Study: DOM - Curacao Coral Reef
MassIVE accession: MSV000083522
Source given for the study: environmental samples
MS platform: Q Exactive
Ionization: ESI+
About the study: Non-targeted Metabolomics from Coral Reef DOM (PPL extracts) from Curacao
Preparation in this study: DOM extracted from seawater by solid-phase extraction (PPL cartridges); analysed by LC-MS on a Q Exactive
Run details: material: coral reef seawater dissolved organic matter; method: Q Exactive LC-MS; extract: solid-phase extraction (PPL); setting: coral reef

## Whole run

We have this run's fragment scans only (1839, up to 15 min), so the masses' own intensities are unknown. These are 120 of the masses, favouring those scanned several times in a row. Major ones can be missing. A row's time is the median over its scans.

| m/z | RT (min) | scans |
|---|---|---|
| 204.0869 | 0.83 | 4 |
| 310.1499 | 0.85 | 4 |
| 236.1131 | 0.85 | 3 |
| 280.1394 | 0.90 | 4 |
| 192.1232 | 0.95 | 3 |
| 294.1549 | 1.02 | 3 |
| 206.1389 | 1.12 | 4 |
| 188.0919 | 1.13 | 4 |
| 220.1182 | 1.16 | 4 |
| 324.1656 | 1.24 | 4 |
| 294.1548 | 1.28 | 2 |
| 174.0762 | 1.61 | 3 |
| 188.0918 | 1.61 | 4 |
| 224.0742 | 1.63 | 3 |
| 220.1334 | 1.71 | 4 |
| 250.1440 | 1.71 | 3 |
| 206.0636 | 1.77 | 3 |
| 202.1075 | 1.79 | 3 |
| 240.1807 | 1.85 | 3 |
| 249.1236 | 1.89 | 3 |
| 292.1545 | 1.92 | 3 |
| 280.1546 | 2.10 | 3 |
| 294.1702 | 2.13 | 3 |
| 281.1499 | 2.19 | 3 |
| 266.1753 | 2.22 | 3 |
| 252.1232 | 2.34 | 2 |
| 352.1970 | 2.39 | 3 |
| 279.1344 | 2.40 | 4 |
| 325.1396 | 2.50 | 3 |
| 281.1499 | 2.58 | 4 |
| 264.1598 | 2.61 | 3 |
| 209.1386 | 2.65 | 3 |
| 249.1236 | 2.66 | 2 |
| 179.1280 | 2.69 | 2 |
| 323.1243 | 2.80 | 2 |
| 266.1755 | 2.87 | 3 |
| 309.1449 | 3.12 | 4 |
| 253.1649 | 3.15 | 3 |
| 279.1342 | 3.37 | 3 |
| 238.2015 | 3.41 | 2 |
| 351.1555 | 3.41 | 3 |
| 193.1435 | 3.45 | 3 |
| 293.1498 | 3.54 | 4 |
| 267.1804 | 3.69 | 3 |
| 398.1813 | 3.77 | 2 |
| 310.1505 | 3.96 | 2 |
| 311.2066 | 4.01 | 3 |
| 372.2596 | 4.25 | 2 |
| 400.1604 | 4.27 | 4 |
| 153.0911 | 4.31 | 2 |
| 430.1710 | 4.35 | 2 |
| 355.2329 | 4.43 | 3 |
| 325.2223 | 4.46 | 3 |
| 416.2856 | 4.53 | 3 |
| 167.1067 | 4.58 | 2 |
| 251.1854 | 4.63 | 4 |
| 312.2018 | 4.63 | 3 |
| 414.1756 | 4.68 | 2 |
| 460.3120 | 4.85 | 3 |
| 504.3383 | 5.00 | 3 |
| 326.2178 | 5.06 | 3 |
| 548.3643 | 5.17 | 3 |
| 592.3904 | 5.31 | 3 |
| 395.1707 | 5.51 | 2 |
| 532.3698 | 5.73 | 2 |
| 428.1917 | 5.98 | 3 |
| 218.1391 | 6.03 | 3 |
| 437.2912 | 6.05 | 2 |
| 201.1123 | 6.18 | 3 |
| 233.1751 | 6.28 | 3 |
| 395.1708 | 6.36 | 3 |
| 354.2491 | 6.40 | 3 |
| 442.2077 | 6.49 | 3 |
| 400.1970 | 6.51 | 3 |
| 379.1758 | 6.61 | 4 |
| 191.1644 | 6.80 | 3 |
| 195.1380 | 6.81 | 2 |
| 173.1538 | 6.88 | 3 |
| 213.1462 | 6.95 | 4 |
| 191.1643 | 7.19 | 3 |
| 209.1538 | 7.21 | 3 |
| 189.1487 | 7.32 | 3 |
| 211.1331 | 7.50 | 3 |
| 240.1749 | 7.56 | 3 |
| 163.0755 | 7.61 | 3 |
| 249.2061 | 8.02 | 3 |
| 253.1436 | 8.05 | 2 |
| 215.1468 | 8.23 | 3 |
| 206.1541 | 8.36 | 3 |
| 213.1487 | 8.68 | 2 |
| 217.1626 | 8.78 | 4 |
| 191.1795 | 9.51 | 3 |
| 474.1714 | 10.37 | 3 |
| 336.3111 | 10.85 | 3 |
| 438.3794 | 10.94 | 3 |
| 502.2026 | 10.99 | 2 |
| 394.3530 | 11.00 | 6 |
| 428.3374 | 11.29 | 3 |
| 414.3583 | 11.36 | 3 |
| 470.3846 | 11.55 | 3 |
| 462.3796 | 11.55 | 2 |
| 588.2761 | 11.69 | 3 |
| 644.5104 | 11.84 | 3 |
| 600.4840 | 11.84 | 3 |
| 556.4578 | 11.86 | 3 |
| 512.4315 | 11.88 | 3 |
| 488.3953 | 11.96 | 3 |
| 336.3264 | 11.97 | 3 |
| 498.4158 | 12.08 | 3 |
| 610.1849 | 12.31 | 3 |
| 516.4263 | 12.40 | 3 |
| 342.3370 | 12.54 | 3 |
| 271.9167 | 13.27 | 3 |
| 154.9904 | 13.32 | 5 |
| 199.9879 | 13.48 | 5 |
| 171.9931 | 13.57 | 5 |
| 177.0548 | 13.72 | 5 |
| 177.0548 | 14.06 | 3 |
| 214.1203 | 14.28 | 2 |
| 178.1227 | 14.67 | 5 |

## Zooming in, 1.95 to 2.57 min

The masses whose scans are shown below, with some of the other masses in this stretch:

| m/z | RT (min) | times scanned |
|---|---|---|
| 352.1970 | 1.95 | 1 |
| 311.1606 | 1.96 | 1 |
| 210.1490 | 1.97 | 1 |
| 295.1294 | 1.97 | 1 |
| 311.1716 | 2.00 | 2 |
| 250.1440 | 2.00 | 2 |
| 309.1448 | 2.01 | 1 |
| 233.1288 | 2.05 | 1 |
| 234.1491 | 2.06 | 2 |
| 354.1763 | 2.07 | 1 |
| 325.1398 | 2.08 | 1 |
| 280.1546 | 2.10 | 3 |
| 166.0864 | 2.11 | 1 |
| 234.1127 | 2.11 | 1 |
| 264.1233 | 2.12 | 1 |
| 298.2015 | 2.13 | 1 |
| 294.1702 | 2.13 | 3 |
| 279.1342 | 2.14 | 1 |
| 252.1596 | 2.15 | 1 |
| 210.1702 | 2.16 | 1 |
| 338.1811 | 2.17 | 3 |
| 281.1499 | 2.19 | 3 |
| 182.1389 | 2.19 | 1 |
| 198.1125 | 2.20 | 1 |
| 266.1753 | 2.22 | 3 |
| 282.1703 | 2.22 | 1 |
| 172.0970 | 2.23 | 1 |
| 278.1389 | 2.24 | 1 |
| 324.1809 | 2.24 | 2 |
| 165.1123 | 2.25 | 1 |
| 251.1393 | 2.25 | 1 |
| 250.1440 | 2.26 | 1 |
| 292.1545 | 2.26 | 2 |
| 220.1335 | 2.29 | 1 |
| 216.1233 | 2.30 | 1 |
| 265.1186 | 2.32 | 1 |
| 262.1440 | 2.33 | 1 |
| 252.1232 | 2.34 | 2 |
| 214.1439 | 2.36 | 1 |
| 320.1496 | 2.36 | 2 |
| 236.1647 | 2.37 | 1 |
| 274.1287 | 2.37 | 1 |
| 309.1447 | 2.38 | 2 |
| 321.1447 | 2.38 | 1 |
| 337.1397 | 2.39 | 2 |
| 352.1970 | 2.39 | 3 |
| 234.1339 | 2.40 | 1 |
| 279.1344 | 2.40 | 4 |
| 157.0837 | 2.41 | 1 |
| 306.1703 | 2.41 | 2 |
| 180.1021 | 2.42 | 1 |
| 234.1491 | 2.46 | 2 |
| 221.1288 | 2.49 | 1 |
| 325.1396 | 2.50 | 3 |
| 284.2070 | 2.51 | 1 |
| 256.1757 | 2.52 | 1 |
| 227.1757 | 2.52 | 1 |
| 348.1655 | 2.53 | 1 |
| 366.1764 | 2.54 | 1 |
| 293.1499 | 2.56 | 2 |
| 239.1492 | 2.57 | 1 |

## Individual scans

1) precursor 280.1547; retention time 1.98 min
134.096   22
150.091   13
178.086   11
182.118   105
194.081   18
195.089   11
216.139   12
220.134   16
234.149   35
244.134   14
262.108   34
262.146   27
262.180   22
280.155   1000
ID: The ion is C15H22NO4+.
Peak formulas, by exact mass:
  134.096: C9H12N+
  150.091: C9H12NO+
  178.086: C10H12NO2+
  182.118: C10H16NO2+ (loss of C5H6O2)
  194.081: C10H12NO3+ (loss of C5H10O)
  195.089: C10H13NO3+•
  216.139: C14H18NO+ (loss of CH2O2 + H2O)
  220.134: C13H18NO2+ (loss of C2H4O2)
  234.149: C14H20NO2+ (loss of CH2O2)
  244.134: C15H18NO2+ (loss of 2 H2O)
  280.155: C15H22NO4+ precursor

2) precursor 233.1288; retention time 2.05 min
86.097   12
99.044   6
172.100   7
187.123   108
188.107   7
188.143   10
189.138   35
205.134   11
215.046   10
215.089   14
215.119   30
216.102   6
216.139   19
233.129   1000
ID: C13H17N2O2+; most likely C13H16N2O2 as [M+H]+. No structure assigned.
Peak formulas, by exact mass:
  86.097: C5H12N+
  99.044: C5H7O2+
  187.123: C12H15N2+ (loss of CH2O2)
  188.107: C12H14NO+ (loss of CH3NO)
  189.138: C12H17N2+ (loss of CO2)
  205.134: C12H17N2O+ (loss of CO)
  215.119: C13H15N2O+ (loss of H2O)
  216.102: C13H14NO2+ (loss of NH3)
  233.129: C13H17N2O2+ precursor

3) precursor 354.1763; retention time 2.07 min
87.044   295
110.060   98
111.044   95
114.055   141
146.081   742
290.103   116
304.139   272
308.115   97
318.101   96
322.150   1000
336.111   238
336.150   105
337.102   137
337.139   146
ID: C14H28NO9+; most likely C14H27NO9 as [M+H]+. No structure assigned.
Peak formulas, by exact mass:
  87.044: C4H7O2+
  110.060: C6H8NO+
  111.044: C6H7O2+
  114.055: C5H8NO2+
  146.081: C6H12NO3+
  304.139: C13H22NO7+
  322.150: C13H24NO8+ (loss of CH4O)

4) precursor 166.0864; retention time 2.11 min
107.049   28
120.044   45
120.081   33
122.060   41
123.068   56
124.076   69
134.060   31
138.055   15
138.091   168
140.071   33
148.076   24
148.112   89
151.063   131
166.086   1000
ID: The ion is C9H12NO2+.
Peak formulas, by exact mass:
  107.049: C7H7O+ (loss of C2H5NO)
  120.044: C7H6NO+ (loss of C2H6O)
  120.081: C8H10N+ (loss of CH2O2)
  122.060: C7H8NO+ (loss of C2H4O)
  123.068: C7H9NO+•
  124.076: C7H10NO+ (loss of C2H2O)
  134.060: C8H8NO+ (loss of CH4O)
  138.055: C7H8NO2+ (loss of C2H4)
  138.091: C8H12NO+ (loss of CO)
  140.071: C7H10NO2+ (loss of C2H2)
  148.076: C9H10NO+ (loss of H2O)
  151.063: C8H9NO2+•
  166.086: C9H12NO2+ precursor

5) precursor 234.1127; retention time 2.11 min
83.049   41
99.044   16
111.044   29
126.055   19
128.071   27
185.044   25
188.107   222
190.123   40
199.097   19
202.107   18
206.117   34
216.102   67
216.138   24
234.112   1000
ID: The ion is C13H16NO3+.
Peak formulas, by exact mass:
  83.049: C5H7O+
  99.044: C5H7O2+
  111.044: C6H7O2+
  126.055: C6H8NO2+
  128.071: C6H10NO2+
  188.107: C12H14NO+ (loss of CH2O2)
  190.123: C12H16NO+ (loss of CO2)
  206.117: C12H16NO2+ (loss of CO)
  216.102: C13H14NO2+ (loss of H2O)
  234.112: C13H16NO3+ precursor

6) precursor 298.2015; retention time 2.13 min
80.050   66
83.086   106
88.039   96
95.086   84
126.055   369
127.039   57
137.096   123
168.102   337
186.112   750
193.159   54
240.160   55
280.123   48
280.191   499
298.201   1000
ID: The ion is C16H28NO4+.
Peak formulas, by exact mass:
  80.050: C5H6N+
  83.086: C6H11+
  88.039: C3H6NO2+
  95.086: C7H11+
  126.055: C6H8NO2+
  127.039: C6H7O3+
  137.096: C9H13O+
  168.102: C9H14NO2+
  186.112: C9H16NO3+
  193.159: C13H21O+
  240.160: C13H22NO3+ (loss of C3H6O)
  280.191: C16H26NO3+ (loss of H2O)
  298.201: C16H28NO4+ precursor

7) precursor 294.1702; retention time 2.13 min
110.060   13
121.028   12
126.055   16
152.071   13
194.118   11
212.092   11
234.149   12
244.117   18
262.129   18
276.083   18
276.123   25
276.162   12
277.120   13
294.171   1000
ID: Tentative composition C16H24NO4+.
Peak formulas, by exact mass:
  110.060: C6H8NO+
  121.028: C7H5O2+
  126.055: C6H8NO2+
  152.071: C8H10NO2+
  194.118: C11H16NO2+
  212.092: C10H14NO4+ (loss of C6H10)
  234.149: C14H20NO2+ (loss of C2H4O2)
  294.171: C16H24NO4+ precursor

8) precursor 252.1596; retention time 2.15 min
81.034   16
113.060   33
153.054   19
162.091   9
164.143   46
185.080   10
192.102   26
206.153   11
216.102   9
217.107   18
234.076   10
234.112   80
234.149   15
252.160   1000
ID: Tentative composition C14H22NO3+.
Peak formulas, by exact mass:
  81.034: C5H5O+
  113.060: C6H9O2+
  153.054: C8H9O3+ (loss of C6H13N)
  162.091: C10H12NO+ (loss of C4H10O2)
  164.143: C11H18N+ (loss of C3H4O3)
  192.102: C11H14NO2+ (loss of C3H8O)
  206.153: C13H20NO+ (loss of CH2O2)
  234.149: C14H20NO2+ (loss of H2O)
  252.160: C14H22NO3+ precursor

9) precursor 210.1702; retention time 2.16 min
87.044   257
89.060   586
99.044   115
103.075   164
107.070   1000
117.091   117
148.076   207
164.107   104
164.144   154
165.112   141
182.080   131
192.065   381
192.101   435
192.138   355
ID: Tentative composition C9H24NO4+. The call may need more than this one scan.
Peak formulas, by exact mass:
  87.044: C4H7O2+
  89.060: C4H9O2+
  99.044: C5H7O2+
  103.075: C5H11O2+
  107.070: C4H11O3+
  117.091: C6H13O2+
  165.112: C7H17O4+ (loss of C2H7N)

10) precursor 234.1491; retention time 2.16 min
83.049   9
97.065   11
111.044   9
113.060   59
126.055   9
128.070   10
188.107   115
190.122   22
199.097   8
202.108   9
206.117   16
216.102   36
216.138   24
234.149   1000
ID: The ion is C14H20NO2+.
Peak formulas, by exact mass:
  83.049: C5H7O+
  97.065: C6H9O+
  111.044: C6H7O2+
  113.060: C6H9O2+
  126.055: C6H8NO2+
  128.070: C6H10NO2+
  188.107: C12H14NO+ (loss of C2H6O)
  190.122: C12H16NO+ (loss of C2H4O)
  206.117: C12H16NO2+ (loss of C2H4)
  216.138: C14H18NO+ (loss of H2O)
  234.149: C14H20NO2+ precursor

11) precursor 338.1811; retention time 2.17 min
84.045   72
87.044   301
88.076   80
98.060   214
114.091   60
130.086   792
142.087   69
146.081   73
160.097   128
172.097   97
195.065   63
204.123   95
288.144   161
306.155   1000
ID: C14H28NO8+; most likely C14H27NO8 as [M+H]+. No structure assigned. Class: Organooxygen compounds.
Peak formulas, by exact mass:
  84.045: C4H6NO+
  87.044: C4H7O2+
  88.076: C4H10NO+
  98.060: C5H8NO+
  114.091: C6H12NO+
  130.086: C6H12NO2+
  142.087: C7H12NO2+
  146.081: C6H12NO3+
  160.097: C7H14NO3+
  172.097: C8H14NO3+
  204.123: C9H18NO4+
  288.144: C13H22NO6+
  306.155: C13H24NO7+ (loss of CH4O)

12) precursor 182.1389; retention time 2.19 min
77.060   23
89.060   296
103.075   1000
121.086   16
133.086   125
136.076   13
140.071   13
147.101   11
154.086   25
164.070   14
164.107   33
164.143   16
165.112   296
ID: [M+NH4]+ of C7H16O4, probably Triethylene glycol monomethyl ether, COCCOCCOCCO. Class: Organooxygen compounds.
Peak formulas, by exact mass:
  89.060: C4H9O2+
  103.075: C5H11O2+ from *CCOCCOC
  133.086: C6H13O3+
  165.112: C7H17O4+ (loss of NH3)
Possible structures for C7H16O4 [M+NH4]+ (probability):
  Triethylene glycol monomethyl ether, COCCOCCOCCO: 0.80
  other: 0.20

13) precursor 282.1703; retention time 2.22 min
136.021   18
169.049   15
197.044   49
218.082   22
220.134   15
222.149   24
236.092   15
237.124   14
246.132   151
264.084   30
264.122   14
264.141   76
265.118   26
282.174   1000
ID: Losses from the precursor: C2H4O2 to 222.149. Low-mass fragments fit 169.049 C8H9O4+.

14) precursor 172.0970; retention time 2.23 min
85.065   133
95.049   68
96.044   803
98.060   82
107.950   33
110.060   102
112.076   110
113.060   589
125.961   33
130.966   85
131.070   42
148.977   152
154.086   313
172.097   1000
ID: The ion is C8H14NO3+.
Peak formulas, by exact mass:
  85.065: C5H9O+ (loss of C3H5NO2)
  95.049: C6H7O+ (loss of C2H7NO2)
  96.044: C5H6NO+ (loss of C3H8O2)
  98.060: C5H8NO+ (loss of C3H6O2)
  110.060: C6H8NO+ (loss of C2H6O2)
  112.076: C6H10NO+ (loss of C2H4O2)
  113.060: C6H9O2+ (loss of C2H5NO)
  131.070: C6H11O3+ (loss of C2H3N)
  154.086: C8H12NO2+ (loss of H2O)
  172.097: C8H14NO3+ precursor

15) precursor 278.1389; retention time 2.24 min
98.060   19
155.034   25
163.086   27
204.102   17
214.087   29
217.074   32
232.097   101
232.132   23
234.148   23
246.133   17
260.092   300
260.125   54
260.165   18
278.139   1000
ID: The ion is C15H20NO4+.

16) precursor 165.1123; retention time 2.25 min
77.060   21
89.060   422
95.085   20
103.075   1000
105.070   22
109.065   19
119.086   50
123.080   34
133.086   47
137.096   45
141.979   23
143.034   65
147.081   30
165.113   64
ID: Comes out with scan 12, and the two masses fit one molecule, C7H16O4, as [M+NH4]+ there and [M+H]+ here. [M+H]+ of C7H16O4, probably Triethylene glycol monomethyl ether, COCCOCCOCCO.
Peak formulas, by exact mass:
  89.060: C4H9O2+ (loss of C3H8O2)
  103.075: C5H11O2+ from *CCOCCOC
  133.086: C6H13O3+ (loss of CH4O)
  165.113: C7H17O4+ precursor
Possible structures for C7H16O4 [M+H]+ (probability):
  Triethylene glycol monomethyl ether, COCCOCCOCCO: 0.73
  other: 0.27

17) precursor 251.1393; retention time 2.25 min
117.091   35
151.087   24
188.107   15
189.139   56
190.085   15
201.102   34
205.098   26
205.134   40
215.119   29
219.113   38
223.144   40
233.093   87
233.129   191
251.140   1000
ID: The ion is C13H19N2O3+.
Peak formulas, by exact mass:
  117.091: C6H13O2+
  151.087: C8H11N2O+
  188.107: C12H14NO+ (loss of CH5NO2)
  189.139: C12H17N2+ (loss of CH2O3)
  201.102: C12H13N2O+
  205.134: C12H17N2O+ (loss of CH2O2)
  215.119: C13H15N2O+ (loss of 2 H2O)
  219.113: C12H15N2O2+ (loss of CH4O)
  223.144: C12H19N2O2+ (loss of CO)
  233.129: C13H17N2O2+ (loss of H2O)
  251.140: C13H19N2O3+ precursor

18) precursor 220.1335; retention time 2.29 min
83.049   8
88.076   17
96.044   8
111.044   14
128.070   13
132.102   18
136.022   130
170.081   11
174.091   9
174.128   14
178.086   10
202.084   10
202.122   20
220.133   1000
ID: C13H18NO2+; most likely C13H17NO2 as [M+H]+. No structure assigned.

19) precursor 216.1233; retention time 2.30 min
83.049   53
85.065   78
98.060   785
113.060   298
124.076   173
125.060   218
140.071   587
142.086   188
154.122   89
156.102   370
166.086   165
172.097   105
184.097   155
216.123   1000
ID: The ion is C10H18NO4+.
Peak formulas, by exact mass:
  83.049: C5H7O+
  85.065: C5H9O+
  98.060: C5H8NO+
  113.060: C6H9O2+
  124.076: C7H10NO+ (loss of C3H8O3)
  125.060: C7H9O2+ (loss of C3H9NO2)
  140.071: C7H10NO2+ (loss of C3H8O2)
  142.086: C7H12NO2+ (loss of C3H6O2)
  154.122: C9H16NO+ (loss of CH2O3)
  156.102: C8H14NO2+ (loss of C2H4O2)
  166.086: C9H12NO2+
  172.097: C8H14NO3+ (loss of C2H4O)
  184.097: C9H14NO3+ (loss of CH4O)
  216.123: C10H18NO4+ precursor

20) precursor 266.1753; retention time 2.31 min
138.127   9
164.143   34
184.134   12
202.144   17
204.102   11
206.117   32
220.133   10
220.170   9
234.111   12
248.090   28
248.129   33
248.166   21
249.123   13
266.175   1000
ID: The ion is C15H24NO3+.
Peak formulas, by exact mass:
  138.127: C9H16N+
  164.143: C11H18N+
  184.134: C10H18NO2+ (loss of C5H6O)
  202.144: C10H20NO3+ (loss of C5H4)
  204.102: C12H14NO2+
  206.117: C12H16NO2+ (loss of C3H8O)
  220.133: C13H18NO2+ (loss of C2H6O)
  220.170: C14H22NO+ (loss of CH2O2)
  266.175: C15H24NO3+ precursor

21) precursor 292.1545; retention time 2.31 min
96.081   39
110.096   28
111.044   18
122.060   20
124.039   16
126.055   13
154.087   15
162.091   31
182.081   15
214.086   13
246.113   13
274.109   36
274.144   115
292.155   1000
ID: C16H22NO4+; most likely C16H21NO4 as [M+H]+. No structure assigned.
Peak formulas, by exact mass:
  96.081: C6H10N+
  110.096: C7H12N+
  111.044: C6H7O2+
  122.060: C7H8NO+
  124.039: C6H6NO2+
  126.055: C6H8NO2+
  154.087: C8H12NO2+
  162.091: C10H12NO+
  182.081: C9H12NO3+
  214.086: C13H12NO2+
  246.113: C14H16NO3+ (loss of C2H6O)
  274.144: C16H20NO3+ (loss of H2O)
  292.155: C16H22NO4+ precursor

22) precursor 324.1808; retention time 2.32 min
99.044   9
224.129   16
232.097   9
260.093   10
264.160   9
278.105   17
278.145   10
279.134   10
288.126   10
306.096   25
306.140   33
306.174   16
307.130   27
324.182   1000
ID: Tentative composition C17H26NO5+. A better scan would help confirm this.

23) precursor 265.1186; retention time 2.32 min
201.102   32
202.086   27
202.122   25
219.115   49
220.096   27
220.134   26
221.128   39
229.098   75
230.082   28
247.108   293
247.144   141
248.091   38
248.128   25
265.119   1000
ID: Tentative composition C13H17N2O4+. A better scan would help confirm this.
Peak formulas, by exact mass:
  201.102: C12H13N2O+ (loss of CH2O2 + H2O)
  202.086: C12H12NO2+ (loss of CH5NO2)
  220.096: C12H14NO3+ (loss of CH3NO)
  221.128: C12H17N2O2+ (loss of CO2)
  229.098: C13H13N2O2+ (loss of 2 H2O)
  230.082: C13H12NO3+ (loss of H2O + NH3)
  247.108: C13H15N2O3+ (loss of H2O)
  265.119: C13H17N2O4+ precursor

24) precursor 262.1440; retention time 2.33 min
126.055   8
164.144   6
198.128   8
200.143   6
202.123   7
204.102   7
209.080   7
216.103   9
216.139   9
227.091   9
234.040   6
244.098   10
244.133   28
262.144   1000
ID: The ion is C15H20NO3+.
Peak formulas, by exact mass:
  126.055: C6H8NO2+
  164.144: C11H18N+ (loss of C4H2O3)
  198.128: C14H16N+ (loss of CH2O2 + H2O)
  200.143: C14H18N+ (loss of CH2O3)
  202.123: C13H16NO+ (loss of C2H4O2)
  204.102: C12H14NO2+ (loss of C3H6O)
  216.103: C13H14NO2+ (loss of C2H6O)
  216.139: C14H18NO+ (loss of CH2O2)
  244.133: C15H18NO2+ (loss of H2O)
  262.144: C15H20NO3+ precursor
Possible structures for C15H19NO3 [M+H]+ (probability):
  O=C1C=C2C(CCN3C(=O)CC4CCCCC243)CO1: 0.38
  CC1=C2CC34OC3(C)CC3NC34C(C)CC2OC1=O: 0.08
  O=C1C=C2CCN3C(=O)CC4CCCCC43C2CO1: 0.08
  other: 0.46

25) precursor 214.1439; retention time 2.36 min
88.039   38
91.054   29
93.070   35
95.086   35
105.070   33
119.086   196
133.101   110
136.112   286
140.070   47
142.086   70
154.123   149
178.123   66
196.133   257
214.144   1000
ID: The ion is C11H20NO3+.
Peak formulas, by exact mass:
  88.039: C3H6NO2+
  91.054: C7H7+
  93.070: C7H9+
  95.086: C7H11+
  105.070: C8H9+
  119.086: C9H11+
  133.101: C10H13+
  136.112: C9H14N+ (loss of C2H6O3)
  140.070: C7H10NO2+ (loss of C4H10O)
  142.086: C7H12NO2+ (loss of C4H8O)
  154.123: C9H16NO+ (loss of C2H4O2)
  178.123: C11H16NO+ (loss of 2 H2O)
  196.133: C11H18NO2+ (loss of H2O)
  214.144: C11H20NO3+ precursor

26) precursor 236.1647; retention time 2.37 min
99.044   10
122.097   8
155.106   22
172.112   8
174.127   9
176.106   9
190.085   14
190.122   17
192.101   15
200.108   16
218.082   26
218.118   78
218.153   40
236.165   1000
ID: Tentative composition C14H22NO2+.

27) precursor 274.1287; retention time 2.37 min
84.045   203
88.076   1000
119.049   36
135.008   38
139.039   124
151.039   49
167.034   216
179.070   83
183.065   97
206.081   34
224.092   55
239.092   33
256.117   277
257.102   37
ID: The ion is C12H20NO6+.
Peak formulas, by exact mass:
  84.045: C4H6NO+
  88.076: C4H10NO+
  139.039: C7H7O3+
  179.070: C10H11O3+
  183.065: C9H11O4+ (loss of C3H9NO2)
  224.092: C11H14NO4+

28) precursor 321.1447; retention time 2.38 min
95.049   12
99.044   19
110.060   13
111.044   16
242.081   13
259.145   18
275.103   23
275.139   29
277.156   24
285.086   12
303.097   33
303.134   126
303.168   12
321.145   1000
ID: Tentative composition C16H21N2O5+. The call may need more than this one scan.
Peak formulas, by exact mass:
  95.049: C6H7O+
  99.044: C5H7O2+
  110.060: C6H8NO+
  111.044: C6H7O2+
  242.081: C14H12NO3+
  259.145: C15H19N2O2+ (loss of CH2O3)
  275.103: C14H15N2O4+ (loss of C2H6O)
  275.139: C15H19N2O3+ (loss of CH2O2)
  277.156: C15H21N2O3+ (loss of CO2)
  303.134: C16H19N2O4+ (loss of H2O)
  321.145: C16H21N2O5+ precursor
Possible structures for C16H22N2O6 [M+H-H2O]+ (probability):
  Pyriferine b, C=C1CCC(OC)C(=O)C1=C(O)C1(C)NC(=O)CCC(N)C(=O)O1: 0.11
  other: 0.89

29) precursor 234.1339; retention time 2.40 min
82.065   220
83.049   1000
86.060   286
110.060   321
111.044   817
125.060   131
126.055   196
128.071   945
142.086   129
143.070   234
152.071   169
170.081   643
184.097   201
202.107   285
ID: C10H20NO5+; most likely C10H19NO5 as [M+H]+. No structure assigned. Class: Organooxygen compounds.
Peak formulas, by exact mass:
  82.065: C5H8N+
  83.049: C5H7O+
  86.060: C4H8NO+
  110.060: C6H8NO+
  111.044: C6H7O2+
  125.060: C7H9O2+
  126.055: C6H8NO2+
  128.071: C6H10NO2+
  142.086: C7H12NO2+ (loss of C3H8O3)
  143.070: C7H11O3+ (loss of C3H9NO2)
  152.071: C8H10NO2+
  170.081: C8H12NO3+
  184.097: C9H14NO3+
  202.107: C9H16NO4+ (loss of CH4O)

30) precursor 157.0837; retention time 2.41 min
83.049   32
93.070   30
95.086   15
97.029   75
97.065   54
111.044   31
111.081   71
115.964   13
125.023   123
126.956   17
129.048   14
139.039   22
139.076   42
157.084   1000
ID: Tentative composition C6H14NaO3+. Another ion of the same compound would help confirm this.

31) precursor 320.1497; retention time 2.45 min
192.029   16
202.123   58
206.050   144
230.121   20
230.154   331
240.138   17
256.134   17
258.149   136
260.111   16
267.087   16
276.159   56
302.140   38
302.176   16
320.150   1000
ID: C17H22NO5+; most likely C17H21NO5 as [M+H]+. No structure assigned.
Peak formulas, by exact mass:
  192.029: C9H6NO4+
  202.123: C13H16NO+
  230.154: C15H20NO+ (loss of C2H2O4)
  240.138: C16H18NO+ (loss of CH4O4)
  256.134: C16H18NO2+ (loss of CH2O2 + H2O)
  258.149: C16H20NO2+ (loss of CH2O3)
  276.159: C16H22NO3+ (loss of CO2)
  320.150: C17H22NO5+ precursor

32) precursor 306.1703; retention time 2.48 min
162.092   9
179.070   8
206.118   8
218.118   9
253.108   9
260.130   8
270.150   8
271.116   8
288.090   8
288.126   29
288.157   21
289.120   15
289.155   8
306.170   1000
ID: Tentative composition C17H24NO4+.
Peak formulas, by exact mass:
  162.092: C10H12NO+
  179.070: C10H11O3+
  206.118: C12H16NO2+
  218.118: C13H16NO2+ (loss of C4H8O2)
  270.150: C17H20NO2+ (loss of 2 H2O)
  306.170: C17H24NO4+ precursor

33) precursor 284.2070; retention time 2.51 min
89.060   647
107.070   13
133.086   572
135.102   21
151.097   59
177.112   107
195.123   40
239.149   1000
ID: Tentatively 3,6,9,12,15-Pentaoxaheptadecan-1-ol, CCOCCOCCOCCOCCOCCO (C12H26O6, [M+NH4]+). Class: Organooxygen compounds.
Peak formulas, by exact mass:
  89.060: C4H9O2+
  133.086: C6H13O3+
  151.097: C6H15O4+
  239.149: C10H23O6+ (loss of C2H7N)
Possible structures for C12H26O6 [M+NH4]+ (probability):
  3,6,9,12,15-Pentaoxaheptadecan-1-ol, CCOCCOCCOCCOCCOCCO: 0.55
  other: 0.45

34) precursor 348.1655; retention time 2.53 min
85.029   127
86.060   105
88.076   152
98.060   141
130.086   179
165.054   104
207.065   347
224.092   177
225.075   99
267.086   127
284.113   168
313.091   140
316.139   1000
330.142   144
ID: C15H26NO8+; most likely C15H25NO8 as [M+H]+. No structure assigned.
Peak formulas, by exact mass:
  85.029: C4H5O2+
  86.060: C4H8NO+
  88.076: C4H10NO+
  98.060: C5H8NO+
  130.086: C6H12NO2+
  165.054: C9H9O3+
  267.086: C13H15O6+
  284.113: C13H18NO6+
  316.139: C14H22NO7+ (loss of CH4O)

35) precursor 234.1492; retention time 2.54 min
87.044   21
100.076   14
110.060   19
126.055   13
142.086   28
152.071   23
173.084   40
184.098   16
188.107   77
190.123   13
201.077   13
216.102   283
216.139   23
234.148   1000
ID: Tentative composition C14H20NO2+.

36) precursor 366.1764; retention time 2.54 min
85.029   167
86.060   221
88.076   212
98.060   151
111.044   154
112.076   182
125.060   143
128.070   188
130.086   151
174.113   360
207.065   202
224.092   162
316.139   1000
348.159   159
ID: C15H28NO9+; most likely C15H27NO9 as [M+H]+. No structure assigned.
Peak formulas, by exact mass:
  85.029: C4H5O2+
  86.060: C4H8NO+
  88.076: C4H10NO+
  98.060: C5H8NO+
  111.044: C6H7O2+
  112.076: C6H10NO+
  125.060: C7H9O2+
  128.070: C6H10NO2+
  130.086: C6H12NO2+
  174.113: C8H16NO3+
  316.139: C14H22NO7+

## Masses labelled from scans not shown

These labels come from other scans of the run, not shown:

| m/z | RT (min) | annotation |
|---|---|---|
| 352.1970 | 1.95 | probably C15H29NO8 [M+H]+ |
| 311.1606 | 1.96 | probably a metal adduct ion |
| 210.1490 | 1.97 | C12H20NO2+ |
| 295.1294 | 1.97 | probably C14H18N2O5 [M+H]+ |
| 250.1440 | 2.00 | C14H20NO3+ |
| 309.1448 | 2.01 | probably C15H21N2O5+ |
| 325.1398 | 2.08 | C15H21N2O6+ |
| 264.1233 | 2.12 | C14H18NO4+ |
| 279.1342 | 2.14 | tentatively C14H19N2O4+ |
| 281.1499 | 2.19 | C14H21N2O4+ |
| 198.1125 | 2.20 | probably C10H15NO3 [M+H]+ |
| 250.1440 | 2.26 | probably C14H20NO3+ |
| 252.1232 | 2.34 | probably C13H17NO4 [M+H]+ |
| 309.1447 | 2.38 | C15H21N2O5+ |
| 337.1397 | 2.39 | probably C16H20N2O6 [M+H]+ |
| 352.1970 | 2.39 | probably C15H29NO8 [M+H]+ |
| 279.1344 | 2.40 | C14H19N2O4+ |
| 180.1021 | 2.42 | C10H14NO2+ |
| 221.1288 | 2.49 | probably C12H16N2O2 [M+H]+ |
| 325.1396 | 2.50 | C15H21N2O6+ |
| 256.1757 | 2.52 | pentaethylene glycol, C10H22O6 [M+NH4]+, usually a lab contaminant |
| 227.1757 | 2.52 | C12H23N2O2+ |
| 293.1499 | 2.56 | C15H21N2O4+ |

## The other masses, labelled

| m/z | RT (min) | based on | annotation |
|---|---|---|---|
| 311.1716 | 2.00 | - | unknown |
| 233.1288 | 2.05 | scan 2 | probably C13H16N2O2 [M+H]+ |
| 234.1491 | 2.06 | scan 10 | C14H20NO2+ |
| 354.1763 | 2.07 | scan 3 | probably C14H27NO9 [M+H]+ |
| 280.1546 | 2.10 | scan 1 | C15H22NO4+ |
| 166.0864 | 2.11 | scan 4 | C9H12NO2+ |
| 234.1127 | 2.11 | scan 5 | C13H16NO3+ |
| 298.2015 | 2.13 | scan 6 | C16H28NO4+ |
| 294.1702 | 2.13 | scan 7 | tentatively C16H24NO4+ |
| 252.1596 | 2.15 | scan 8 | tentatively C14H22NO3+ |
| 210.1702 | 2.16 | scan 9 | tentatively C9H24NO4+ |
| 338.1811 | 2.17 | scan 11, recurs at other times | probably C14H27NO8 [M+H]+ (perhaps background, or a peak's tail) |
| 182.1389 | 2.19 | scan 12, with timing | probably [M+NH4]+ of the molecule that gives 165.1123 (likely Triethylene glycol monomethyl ether), usually a lab contaminant |
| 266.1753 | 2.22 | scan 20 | C15H24NO3+ |
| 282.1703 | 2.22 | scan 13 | unknown |
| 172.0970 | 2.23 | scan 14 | C8H14NO3+ |
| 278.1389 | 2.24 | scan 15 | probably C15H20NO4+ |
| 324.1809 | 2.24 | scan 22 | tentatively C17H26NO5+ |
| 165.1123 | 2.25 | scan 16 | likely Triethylene glycol monomethyl ether, C7H16O4 [M+H]+, usually a lab contaminant |
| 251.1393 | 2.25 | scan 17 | C13H19N2O3+ |
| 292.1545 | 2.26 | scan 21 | probably C16H21NO4 [M+H]+ |
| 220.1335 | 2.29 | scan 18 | probably C13H17NO2 [M+H]+ |
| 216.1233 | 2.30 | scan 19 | C10H18NO4+ |
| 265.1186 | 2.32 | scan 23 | tentatively C13H17N2O4+ |
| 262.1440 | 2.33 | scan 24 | C15H20NO3+ |
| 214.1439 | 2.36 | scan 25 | C11H20NO3+ |
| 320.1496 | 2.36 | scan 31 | probably C17H21NO5 [M+H]+ |
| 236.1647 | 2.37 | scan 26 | tentatively C14H22NO2+ |
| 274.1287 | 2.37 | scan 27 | C12H20NO6+ |
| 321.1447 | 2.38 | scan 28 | tentatively C16H21N2O5+ |
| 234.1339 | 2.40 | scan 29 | probably C10H19NO5 [M+H]+ |
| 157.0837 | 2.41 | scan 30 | tentatively C6H14NaO3+ |
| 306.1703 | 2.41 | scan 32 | tentatively C17H24NO4+ |
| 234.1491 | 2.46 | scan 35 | tentatively C14H20NO2+ |
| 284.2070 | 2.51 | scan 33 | tentatively 3,6,9,12,15-Pentaoxaheptadecan-1-ol, C12H26O6 [M+NH4]+, usually a lab contaminant |
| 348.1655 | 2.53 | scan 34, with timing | probably [M+H-H2O]+ of the molecule that gives 366.1764 (C15H27NO9) |
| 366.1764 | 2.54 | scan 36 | probably C15H27NO9 [M+H]+ |
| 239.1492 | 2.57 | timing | probably [M+H]+ of the molecule that gives 256.1757 (pentaethylene glycol), usually a lab contaminant |

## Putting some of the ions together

- At 2.25 min, 2 masses probably come from one molecule, likely Triethylene glycol monomethyl ether (C7H16O4), usually a lab contaminant: 165.1123 [M+H]+ and 182.1389 [M+NH4]+.
- At 2.52 min, 2 masses probably come from one molecule, pentaethylene glycol (C10H22O6), usually a lab contaminant: 256.1757 [M+NH4]+ and 239.1492 [M+H]+.
- At 2.54 min, 2 masses probably come from one molecule, C15H27NO9: 366.1764 [M+H]+ and 348.1655 [M+H-H2O]+.